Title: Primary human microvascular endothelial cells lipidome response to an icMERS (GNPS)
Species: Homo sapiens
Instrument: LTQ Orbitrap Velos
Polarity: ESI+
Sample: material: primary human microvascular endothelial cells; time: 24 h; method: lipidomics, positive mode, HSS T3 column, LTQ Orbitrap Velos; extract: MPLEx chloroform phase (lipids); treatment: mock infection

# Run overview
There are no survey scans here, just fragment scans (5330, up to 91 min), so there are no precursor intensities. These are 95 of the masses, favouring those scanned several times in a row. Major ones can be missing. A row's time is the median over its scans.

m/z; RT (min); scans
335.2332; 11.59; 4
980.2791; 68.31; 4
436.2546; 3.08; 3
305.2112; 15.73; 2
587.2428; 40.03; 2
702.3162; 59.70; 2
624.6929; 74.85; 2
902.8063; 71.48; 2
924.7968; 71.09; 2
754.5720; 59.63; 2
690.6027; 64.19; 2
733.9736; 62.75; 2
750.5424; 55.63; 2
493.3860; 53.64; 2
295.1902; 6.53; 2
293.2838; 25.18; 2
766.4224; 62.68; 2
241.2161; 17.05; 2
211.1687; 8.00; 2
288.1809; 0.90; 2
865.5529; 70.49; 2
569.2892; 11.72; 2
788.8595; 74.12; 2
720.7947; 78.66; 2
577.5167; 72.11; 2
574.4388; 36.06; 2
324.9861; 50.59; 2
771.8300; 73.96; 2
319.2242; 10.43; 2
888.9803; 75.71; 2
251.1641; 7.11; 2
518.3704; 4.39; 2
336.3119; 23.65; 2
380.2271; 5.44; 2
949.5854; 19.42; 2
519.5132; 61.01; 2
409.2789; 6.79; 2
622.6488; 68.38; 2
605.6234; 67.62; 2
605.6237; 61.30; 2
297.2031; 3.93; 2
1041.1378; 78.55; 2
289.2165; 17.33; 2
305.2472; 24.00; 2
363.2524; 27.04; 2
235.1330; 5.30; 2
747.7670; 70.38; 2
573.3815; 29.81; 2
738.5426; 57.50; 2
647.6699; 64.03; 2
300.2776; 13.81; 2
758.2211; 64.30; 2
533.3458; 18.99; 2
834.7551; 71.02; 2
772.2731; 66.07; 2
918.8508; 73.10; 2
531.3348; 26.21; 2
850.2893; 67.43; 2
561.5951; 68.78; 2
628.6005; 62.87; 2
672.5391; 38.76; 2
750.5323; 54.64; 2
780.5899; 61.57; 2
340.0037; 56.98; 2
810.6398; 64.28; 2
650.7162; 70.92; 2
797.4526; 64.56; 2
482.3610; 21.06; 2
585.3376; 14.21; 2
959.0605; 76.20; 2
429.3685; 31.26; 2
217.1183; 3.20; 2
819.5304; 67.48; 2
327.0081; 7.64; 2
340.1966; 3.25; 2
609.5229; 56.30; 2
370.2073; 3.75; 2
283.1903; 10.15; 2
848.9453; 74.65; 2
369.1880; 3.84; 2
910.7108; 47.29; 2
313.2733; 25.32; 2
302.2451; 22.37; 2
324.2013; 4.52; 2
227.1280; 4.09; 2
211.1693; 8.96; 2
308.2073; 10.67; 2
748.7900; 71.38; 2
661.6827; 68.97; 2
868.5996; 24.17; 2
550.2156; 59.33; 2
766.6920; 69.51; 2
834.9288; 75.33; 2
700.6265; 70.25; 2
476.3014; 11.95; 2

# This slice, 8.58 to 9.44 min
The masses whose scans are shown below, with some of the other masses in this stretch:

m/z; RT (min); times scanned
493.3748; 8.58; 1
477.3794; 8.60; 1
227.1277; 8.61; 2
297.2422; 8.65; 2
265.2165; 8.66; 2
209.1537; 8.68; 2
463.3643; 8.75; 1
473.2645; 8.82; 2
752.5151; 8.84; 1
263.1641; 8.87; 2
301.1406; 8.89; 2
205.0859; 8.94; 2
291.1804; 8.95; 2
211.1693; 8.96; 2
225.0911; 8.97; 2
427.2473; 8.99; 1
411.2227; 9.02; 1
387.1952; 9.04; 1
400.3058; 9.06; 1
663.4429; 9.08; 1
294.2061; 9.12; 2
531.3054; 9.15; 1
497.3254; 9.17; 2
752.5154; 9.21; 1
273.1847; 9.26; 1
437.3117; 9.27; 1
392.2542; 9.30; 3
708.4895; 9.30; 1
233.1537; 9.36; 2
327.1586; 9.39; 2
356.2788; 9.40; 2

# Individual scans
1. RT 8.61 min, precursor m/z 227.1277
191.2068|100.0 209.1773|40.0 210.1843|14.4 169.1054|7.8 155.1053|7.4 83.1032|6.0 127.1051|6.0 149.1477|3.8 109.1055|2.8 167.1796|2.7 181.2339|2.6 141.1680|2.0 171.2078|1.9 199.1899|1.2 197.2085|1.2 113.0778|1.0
Composition C12H19O4+; not identified further. A better scan would help confirm this. Some main peaks are unassigned, so the spectrum may be mixed.

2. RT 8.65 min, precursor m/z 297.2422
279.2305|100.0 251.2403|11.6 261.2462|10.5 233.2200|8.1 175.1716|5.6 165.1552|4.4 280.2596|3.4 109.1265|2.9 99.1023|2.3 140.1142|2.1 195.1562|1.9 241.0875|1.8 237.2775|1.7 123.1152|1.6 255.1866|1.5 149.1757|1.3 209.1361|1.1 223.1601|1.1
Composition C18H33O3+; not identified further.

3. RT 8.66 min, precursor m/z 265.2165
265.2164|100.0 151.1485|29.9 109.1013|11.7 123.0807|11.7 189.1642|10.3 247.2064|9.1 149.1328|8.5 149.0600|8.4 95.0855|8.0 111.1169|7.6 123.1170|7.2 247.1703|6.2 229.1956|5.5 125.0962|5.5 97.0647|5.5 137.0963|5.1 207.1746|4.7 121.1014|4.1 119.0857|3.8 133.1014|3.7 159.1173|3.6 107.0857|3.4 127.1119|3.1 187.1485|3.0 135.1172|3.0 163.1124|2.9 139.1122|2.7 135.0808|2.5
Composition C17H29O2+; not identified further.
Peak formulas, by exact mass: 265.2164 precursor | 247.2064 C17H27O+ (H2O lost) | 229.1956 C17H25+ (2 H2O lost) | 207.1746 C14H23O+ (C3H6O lost) | 189.1642 C14H21+ (C3H8O2 lost) | 187.1485 C14H19+ | 163.1124 C11H15O+ | 151.1485 C11H19+ | 149.1328 C11H17+ | 139.1122 C9H15O+ | 137.0963 C9H13O+ | 135.1172 C10H15+ | 135.0808 C9H11O+ | 133.1014 C10H13+ | 127.1119 C8H15O+ | 125.0962 C8H13O+ | 123.1170 C9H15+ | 123.0807 C8H11O+ | 121.1014 C9H13+ | 119.0857 C9H11+ | 111.1169 C8H15+ | 109.1013 C8H13+ | 107.0857 C8H11+ | 97.0647 C6H9O+ | 95.0855 C7H11+

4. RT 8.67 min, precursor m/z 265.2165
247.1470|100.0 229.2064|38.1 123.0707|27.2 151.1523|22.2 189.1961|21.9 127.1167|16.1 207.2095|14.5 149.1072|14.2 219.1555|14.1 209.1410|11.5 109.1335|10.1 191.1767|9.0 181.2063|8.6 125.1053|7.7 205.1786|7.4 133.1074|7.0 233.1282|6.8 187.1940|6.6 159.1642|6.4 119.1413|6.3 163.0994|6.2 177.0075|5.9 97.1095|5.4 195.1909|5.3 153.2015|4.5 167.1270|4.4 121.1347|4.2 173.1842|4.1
Composition C17H29O2+; not identified further. A better scan would help confirm this. Some main peaks are unassigned, so the spectrum may be mixed.

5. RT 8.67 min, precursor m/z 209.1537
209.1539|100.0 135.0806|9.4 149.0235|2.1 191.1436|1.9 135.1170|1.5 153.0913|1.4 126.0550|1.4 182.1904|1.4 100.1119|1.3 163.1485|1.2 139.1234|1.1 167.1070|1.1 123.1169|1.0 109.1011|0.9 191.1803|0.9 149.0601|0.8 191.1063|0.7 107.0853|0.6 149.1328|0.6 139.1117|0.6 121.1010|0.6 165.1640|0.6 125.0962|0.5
Composition C13H21O2+; not identified further.
Peak formulas, by exact mass: 209.1539 precursor | 191.1436 C13H19O+ (H2O lost) | 167.1070 C10H15O2+ (C3H6 lost) | 165.1640 C12H21+ (CO2 lost) | 163.1485 C12H19+ (CH2O2 lost) | 153.0913 C9H13O2+ (C4H8 lost) | 149.1328 C11H17+ (C2H4O2 lost) | 139.1117 C9H15O+ (C4H6O lost) | 135.1170 C10H15+ (C3H6O2 lost) | 135.0806 C9H11O+ (C4H10O lost) | 125.0962 C8H13O+ (C5H8O lost) | 123.1169 C9H15+ (C4H6O2 lost) | 121.1010 C9H13+ (C4H8O2 lost) | 109.1011 C8H13+ | 107.0853 C8H11+

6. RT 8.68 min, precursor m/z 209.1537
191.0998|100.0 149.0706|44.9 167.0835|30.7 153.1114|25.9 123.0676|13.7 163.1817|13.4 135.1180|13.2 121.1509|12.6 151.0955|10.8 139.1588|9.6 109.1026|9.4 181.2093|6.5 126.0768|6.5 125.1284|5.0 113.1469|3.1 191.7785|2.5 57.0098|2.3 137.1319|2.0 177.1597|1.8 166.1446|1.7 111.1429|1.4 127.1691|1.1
Composition C13H21O2+; not identified further. A better scan would help confirm this. Some main peaks are unassigned, so the spectrum may be mixed.

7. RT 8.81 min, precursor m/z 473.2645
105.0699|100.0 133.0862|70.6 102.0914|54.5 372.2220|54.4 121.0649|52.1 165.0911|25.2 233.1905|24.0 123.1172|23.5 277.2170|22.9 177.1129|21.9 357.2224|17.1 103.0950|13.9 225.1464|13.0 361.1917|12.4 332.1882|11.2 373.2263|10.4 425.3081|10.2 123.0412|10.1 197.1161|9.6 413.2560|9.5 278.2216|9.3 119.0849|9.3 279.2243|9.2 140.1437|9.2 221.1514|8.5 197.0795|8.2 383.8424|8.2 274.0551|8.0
Low-mass fragments fit 140.1437 C9H18N+, 133.0862 C6H13O3+, 123.1172 C9H15+, 121.0649 C8H9O+, 105.0699 C8H9+, 102.0914 C5H12NO+. Commonly read as 133.0862 (polyethylene glycol unit), though other structures fit.

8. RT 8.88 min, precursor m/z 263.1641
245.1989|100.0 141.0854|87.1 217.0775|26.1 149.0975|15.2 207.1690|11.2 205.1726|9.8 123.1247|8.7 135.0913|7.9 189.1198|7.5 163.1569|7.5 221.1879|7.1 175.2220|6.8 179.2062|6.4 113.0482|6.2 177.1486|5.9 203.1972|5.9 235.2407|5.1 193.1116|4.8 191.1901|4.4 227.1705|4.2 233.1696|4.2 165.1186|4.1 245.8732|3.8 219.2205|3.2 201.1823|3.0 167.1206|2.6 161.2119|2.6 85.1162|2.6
Composition C16H23O3+; not identified further. A better scan would help confirm this. Some main peaks are unassigned, so the spectrum may be mixed.

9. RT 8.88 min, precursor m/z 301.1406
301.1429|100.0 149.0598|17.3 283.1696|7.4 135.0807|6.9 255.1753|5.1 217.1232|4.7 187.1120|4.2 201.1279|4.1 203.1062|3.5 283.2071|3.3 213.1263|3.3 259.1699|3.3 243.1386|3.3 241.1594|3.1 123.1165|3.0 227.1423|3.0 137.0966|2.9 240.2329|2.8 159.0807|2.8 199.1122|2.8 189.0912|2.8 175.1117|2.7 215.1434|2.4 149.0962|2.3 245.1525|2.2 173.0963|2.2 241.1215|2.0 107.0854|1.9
Composition C16H22NaO4+; not identified further. This ion alone may not settle the call.
Peak formulas, by exact mass: 301.1429 precursor | 243.1386 C16H19O2+ | 241.1215 C16H17O2+ | 227.1423 C16H19O+ | 217.1232 C14H17O2+ (C2H5NaO2 lost) | 215.1434 C15H19O+ (CH3NaO3 lost) | 203.1062 C13H15O2+ (C3H7NaO2 lost) | 201.1279 C14H17O+ | 199.1122 C14H15O+ | 189.0912 C12H13O2+ | 187.1120 C13H15O+ | 175.1117 C12H15O+ | 173.0963 C12H13O+ | 159.0807 C11H11O+ | 149.0962 C10H13O+ | 149.0598 C9H9O2+ | 137.0966 C9H13O+ | 135.0807 C9H11O+ | 123.1165 C9H15+ | 107.0854 C8H11+

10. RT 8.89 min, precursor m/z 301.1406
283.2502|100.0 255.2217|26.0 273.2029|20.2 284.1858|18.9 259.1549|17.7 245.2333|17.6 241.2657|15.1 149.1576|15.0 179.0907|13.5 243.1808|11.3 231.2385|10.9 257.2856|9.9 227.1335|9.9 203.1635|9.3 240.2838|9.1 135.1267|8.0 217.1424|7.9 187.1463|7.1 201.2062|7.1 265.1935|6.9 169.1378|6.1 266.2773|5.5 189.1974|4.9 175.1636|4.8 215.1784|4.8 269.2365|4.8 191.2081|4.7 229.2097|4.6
Best ion formula, uncertain: C16H22NaO4+. Some main peaks are unassigned, so the spectrum may be mixed.

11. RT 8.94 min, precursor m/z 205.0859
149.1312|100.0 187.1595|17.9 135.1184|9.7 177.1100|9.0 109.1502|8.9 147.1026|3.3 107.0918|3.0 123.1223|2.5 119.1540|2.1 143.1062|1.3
Best ion formula, uncertain: C12H13O3+. A better scan would help confirm this. Some main peaks are unassigned, so the spectrum may be mixed.

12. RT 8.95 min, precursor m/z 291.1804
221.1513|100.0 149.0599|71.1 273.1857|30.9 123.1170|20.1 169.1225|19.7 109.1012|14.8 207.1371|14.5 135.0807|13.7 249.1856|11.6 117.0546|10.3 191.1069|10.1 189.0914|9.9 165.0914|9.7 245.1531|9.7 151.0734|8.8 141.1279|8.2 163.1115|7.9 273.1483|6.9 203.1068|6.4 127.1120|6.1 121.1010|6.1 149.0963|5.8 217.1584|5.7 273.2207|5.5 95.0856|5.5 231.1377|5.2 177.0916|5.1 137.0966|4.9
Low-mass fragments fit 169.1225 C10H17O2+, 141.1279 C9H17O+, 127.1120 C8H15O+, 123.1170 C9H15+, 117.0546 C5H9O3+, 109.1012 C8H13+, 95.0856 C7H11+.

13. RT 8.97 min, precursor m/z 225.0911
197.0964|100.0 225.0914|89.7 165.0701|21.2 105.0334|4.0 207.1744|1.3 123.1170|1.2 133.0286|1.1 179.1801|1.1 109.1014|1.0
[M+H-H2O]+ of C15H14O3; best candidate, uncertain: methyl 2-hydroxy-2,2-diphenylacetate, COC(=O)C(O)(c1ccccc1)c1ccccc1.
Peak formulas, by exact mass: 225.0914 precursor | 197.0964 C14H13O+ (CO lost) | 165.0701 C13H9+ (C2H4O2 lost) | 105.0334 C7H5O+
Ranked candidates for C15H14O3 [M+H-H2O]+: methyl 2-hydroxy-2,2-diphenylacetate, COC(=O)C(O)(c1ccccc1)c1ccccc1: 69% | something else: 31%

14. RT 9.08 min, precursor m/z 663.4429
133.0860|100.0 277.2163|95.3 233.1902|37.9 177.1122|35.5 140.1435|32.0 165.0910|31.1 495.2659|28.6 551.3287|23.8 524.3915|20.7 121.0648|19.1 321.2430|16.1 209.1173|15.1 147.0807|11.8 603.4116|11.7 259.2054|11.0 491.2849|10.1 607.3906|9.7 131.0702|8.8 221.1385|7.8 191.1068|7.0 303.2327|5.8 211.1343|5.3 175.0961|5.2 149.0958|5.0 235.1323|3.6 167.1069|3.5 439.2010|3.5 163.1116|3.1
Low-mass fragments fit 149.0958 C10H13O+, 140.1435 C9H18N+, 133.0860 C6H13O3+, 131.0702 C6H11O3+, 121.0648 C8H9O+. Commonly read as 133.0860 (polyethylene glycol unit), though other structures fit.

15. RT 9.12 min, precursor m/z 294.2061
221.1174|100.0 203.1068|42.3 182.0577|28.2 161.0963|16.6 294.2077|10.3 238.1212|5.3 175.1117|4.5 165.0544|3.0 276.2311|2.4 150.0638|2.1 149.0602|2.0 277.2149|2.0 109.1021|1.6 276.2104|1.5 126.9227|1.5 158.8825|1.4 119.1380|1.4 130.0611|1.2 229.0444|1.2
Likely formula C17H24O3 ([M+NH4]+, ion C17H28NO3+).
Peak formulas, by exact mass: 294.2077 precursor | 221.1174 C13H17O3+ (C4H11N lost) | 175.1117 C12H15O+ | 161.0963 C11H13O+

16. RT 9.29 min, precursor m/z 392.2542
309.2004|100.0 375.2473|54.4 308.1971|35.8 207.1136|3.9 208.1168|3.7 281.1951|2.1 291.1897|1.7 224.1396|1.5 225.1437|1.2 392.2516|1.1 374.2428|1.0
Composition C21H34N3O4+; not identified further. A better scan would help confirm this. Some main peaks are unassigned, so the spectrum may be mixed.

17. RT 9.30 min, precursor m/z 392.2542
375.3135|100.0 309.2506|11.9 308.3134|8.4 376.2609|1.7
Composition C21H34N3O4+; not identified further. A better scan would help confirm this. Some main peaks are unassigned, so the spectrum may be mixed.

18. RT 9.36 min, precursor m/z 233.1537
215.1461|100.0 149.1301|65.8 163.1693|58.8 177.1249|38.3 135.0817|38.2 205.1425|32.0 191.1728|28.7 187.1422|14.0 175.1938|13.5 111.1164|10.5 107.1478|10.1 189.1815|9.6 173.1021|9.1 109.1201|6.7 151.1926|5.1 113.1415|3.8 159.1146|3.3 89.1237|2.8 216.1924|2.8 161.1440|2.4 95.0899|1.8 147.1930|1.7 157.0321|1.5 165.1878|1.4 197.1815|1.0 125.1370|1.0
Best ion formula, uncertain: C15H21O2+. Some main peaks are unassigned, so the spectrum may be mixed.

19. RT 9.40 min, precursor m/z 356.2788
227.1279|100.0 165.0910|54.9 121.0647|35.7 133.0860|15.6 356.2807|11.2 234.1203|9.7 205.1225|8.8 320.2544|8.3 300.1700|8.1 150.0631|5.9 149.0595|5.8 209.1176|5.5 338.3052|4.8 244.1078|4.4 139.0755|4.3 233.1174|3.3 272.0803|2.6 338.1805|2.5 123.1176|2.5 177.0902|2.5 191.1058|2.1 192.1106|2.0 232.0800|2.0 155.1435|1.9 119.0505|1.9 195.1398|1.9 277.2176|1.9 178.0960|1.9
Likely formula C20H34O4 ([M+NH4]+, ion C20H38NO4+).
Peak formulas, by exact mass: 356.2807 precursor | 227.1279 C12H19O4+ | 165.0910 C10H13O2+ | 149.0595 C9H9O2+ | 139.0755 C8H11O2+ | 121.0647 C8H9O+
Ranked candidates for C20H34O4 [M+NH4]+: CC(C)(C)CC(C)(C)c1ccc(OCCOCCOCCO)cc1: 32% | 2-[2-(2-octoxyethoxy)ethoxy]ethoxybenzene, CCCCCCCCOCCOCCOCCOc1ccccc1: 5% | something else: 63%

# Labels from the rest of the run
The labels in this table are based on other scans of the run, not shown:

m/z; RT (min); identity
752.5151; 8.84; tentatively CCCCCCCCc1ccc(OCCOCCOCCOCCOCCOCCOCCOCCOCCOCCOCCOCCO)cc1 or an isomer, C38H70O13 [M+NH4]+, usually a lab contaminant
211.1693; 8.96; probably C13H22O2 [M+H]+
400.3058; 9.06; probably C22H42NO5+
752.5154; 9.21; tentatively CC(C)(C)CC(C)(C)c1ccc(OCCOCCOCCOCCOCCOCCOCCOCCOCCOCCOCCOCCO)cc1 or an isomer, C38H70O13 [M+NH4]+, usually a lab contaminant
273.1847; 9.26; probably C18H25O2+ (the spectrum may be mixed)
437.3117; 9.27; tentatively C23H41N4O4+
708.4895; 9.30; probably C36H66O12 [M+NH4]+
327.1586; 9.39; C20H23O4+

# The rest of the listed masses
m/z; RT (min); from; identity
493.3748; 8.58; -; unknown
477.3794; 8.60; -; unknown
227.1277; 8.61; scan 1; probably C12H19O4+ (the spectrum may be mixed)
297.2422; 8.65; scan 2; probably C18H33O3+
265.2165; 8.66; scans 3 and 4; C17H29O2+
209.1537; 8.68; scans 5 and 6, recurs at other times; C13H21O2+ (perhaps background, or a peak's tail)
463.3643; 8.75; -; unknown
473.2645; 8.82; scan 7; unknown
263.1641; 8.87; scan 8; probably C16H23O3+ (the spectrum may be mixed)
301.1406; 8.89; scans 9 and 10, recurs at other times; probably C16H22NaO4+ (perhaps background, or a peak's tail)
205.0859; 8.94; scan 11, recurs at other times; tentatively C12H13O3+ (the spectrum may be mixed) (perhaps background, or a peak's tail)
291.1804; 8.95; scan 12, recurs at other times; unknown (perhaps background, or a peak's tail)
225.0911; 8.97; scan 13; tentatively methyl 2-hydroxy-2,2-diphenylacetate, C15H14O3 [M+H-H2O]+
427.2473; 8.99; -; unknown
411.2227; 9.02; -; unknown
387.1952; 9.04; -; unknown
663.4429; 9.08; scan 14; unknown
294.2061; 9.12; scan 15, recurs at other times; probably C17H24O3 [M+NH4]+ (perhaps background, or a peak's tail)
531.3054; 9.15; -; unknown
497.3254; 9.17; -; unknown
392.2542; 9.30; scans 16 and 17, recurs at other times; probably C21H34N3O4+ (the spectrum may be mixed) (perhaps background, or a peak's tail)
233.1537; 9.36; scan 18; tentatively C15H21O2+ (the spectrum may be mixed)
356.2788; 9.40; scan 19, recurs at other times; probably C20H34O4 [M+NH4]+ (perhaps background, or a peak's tail)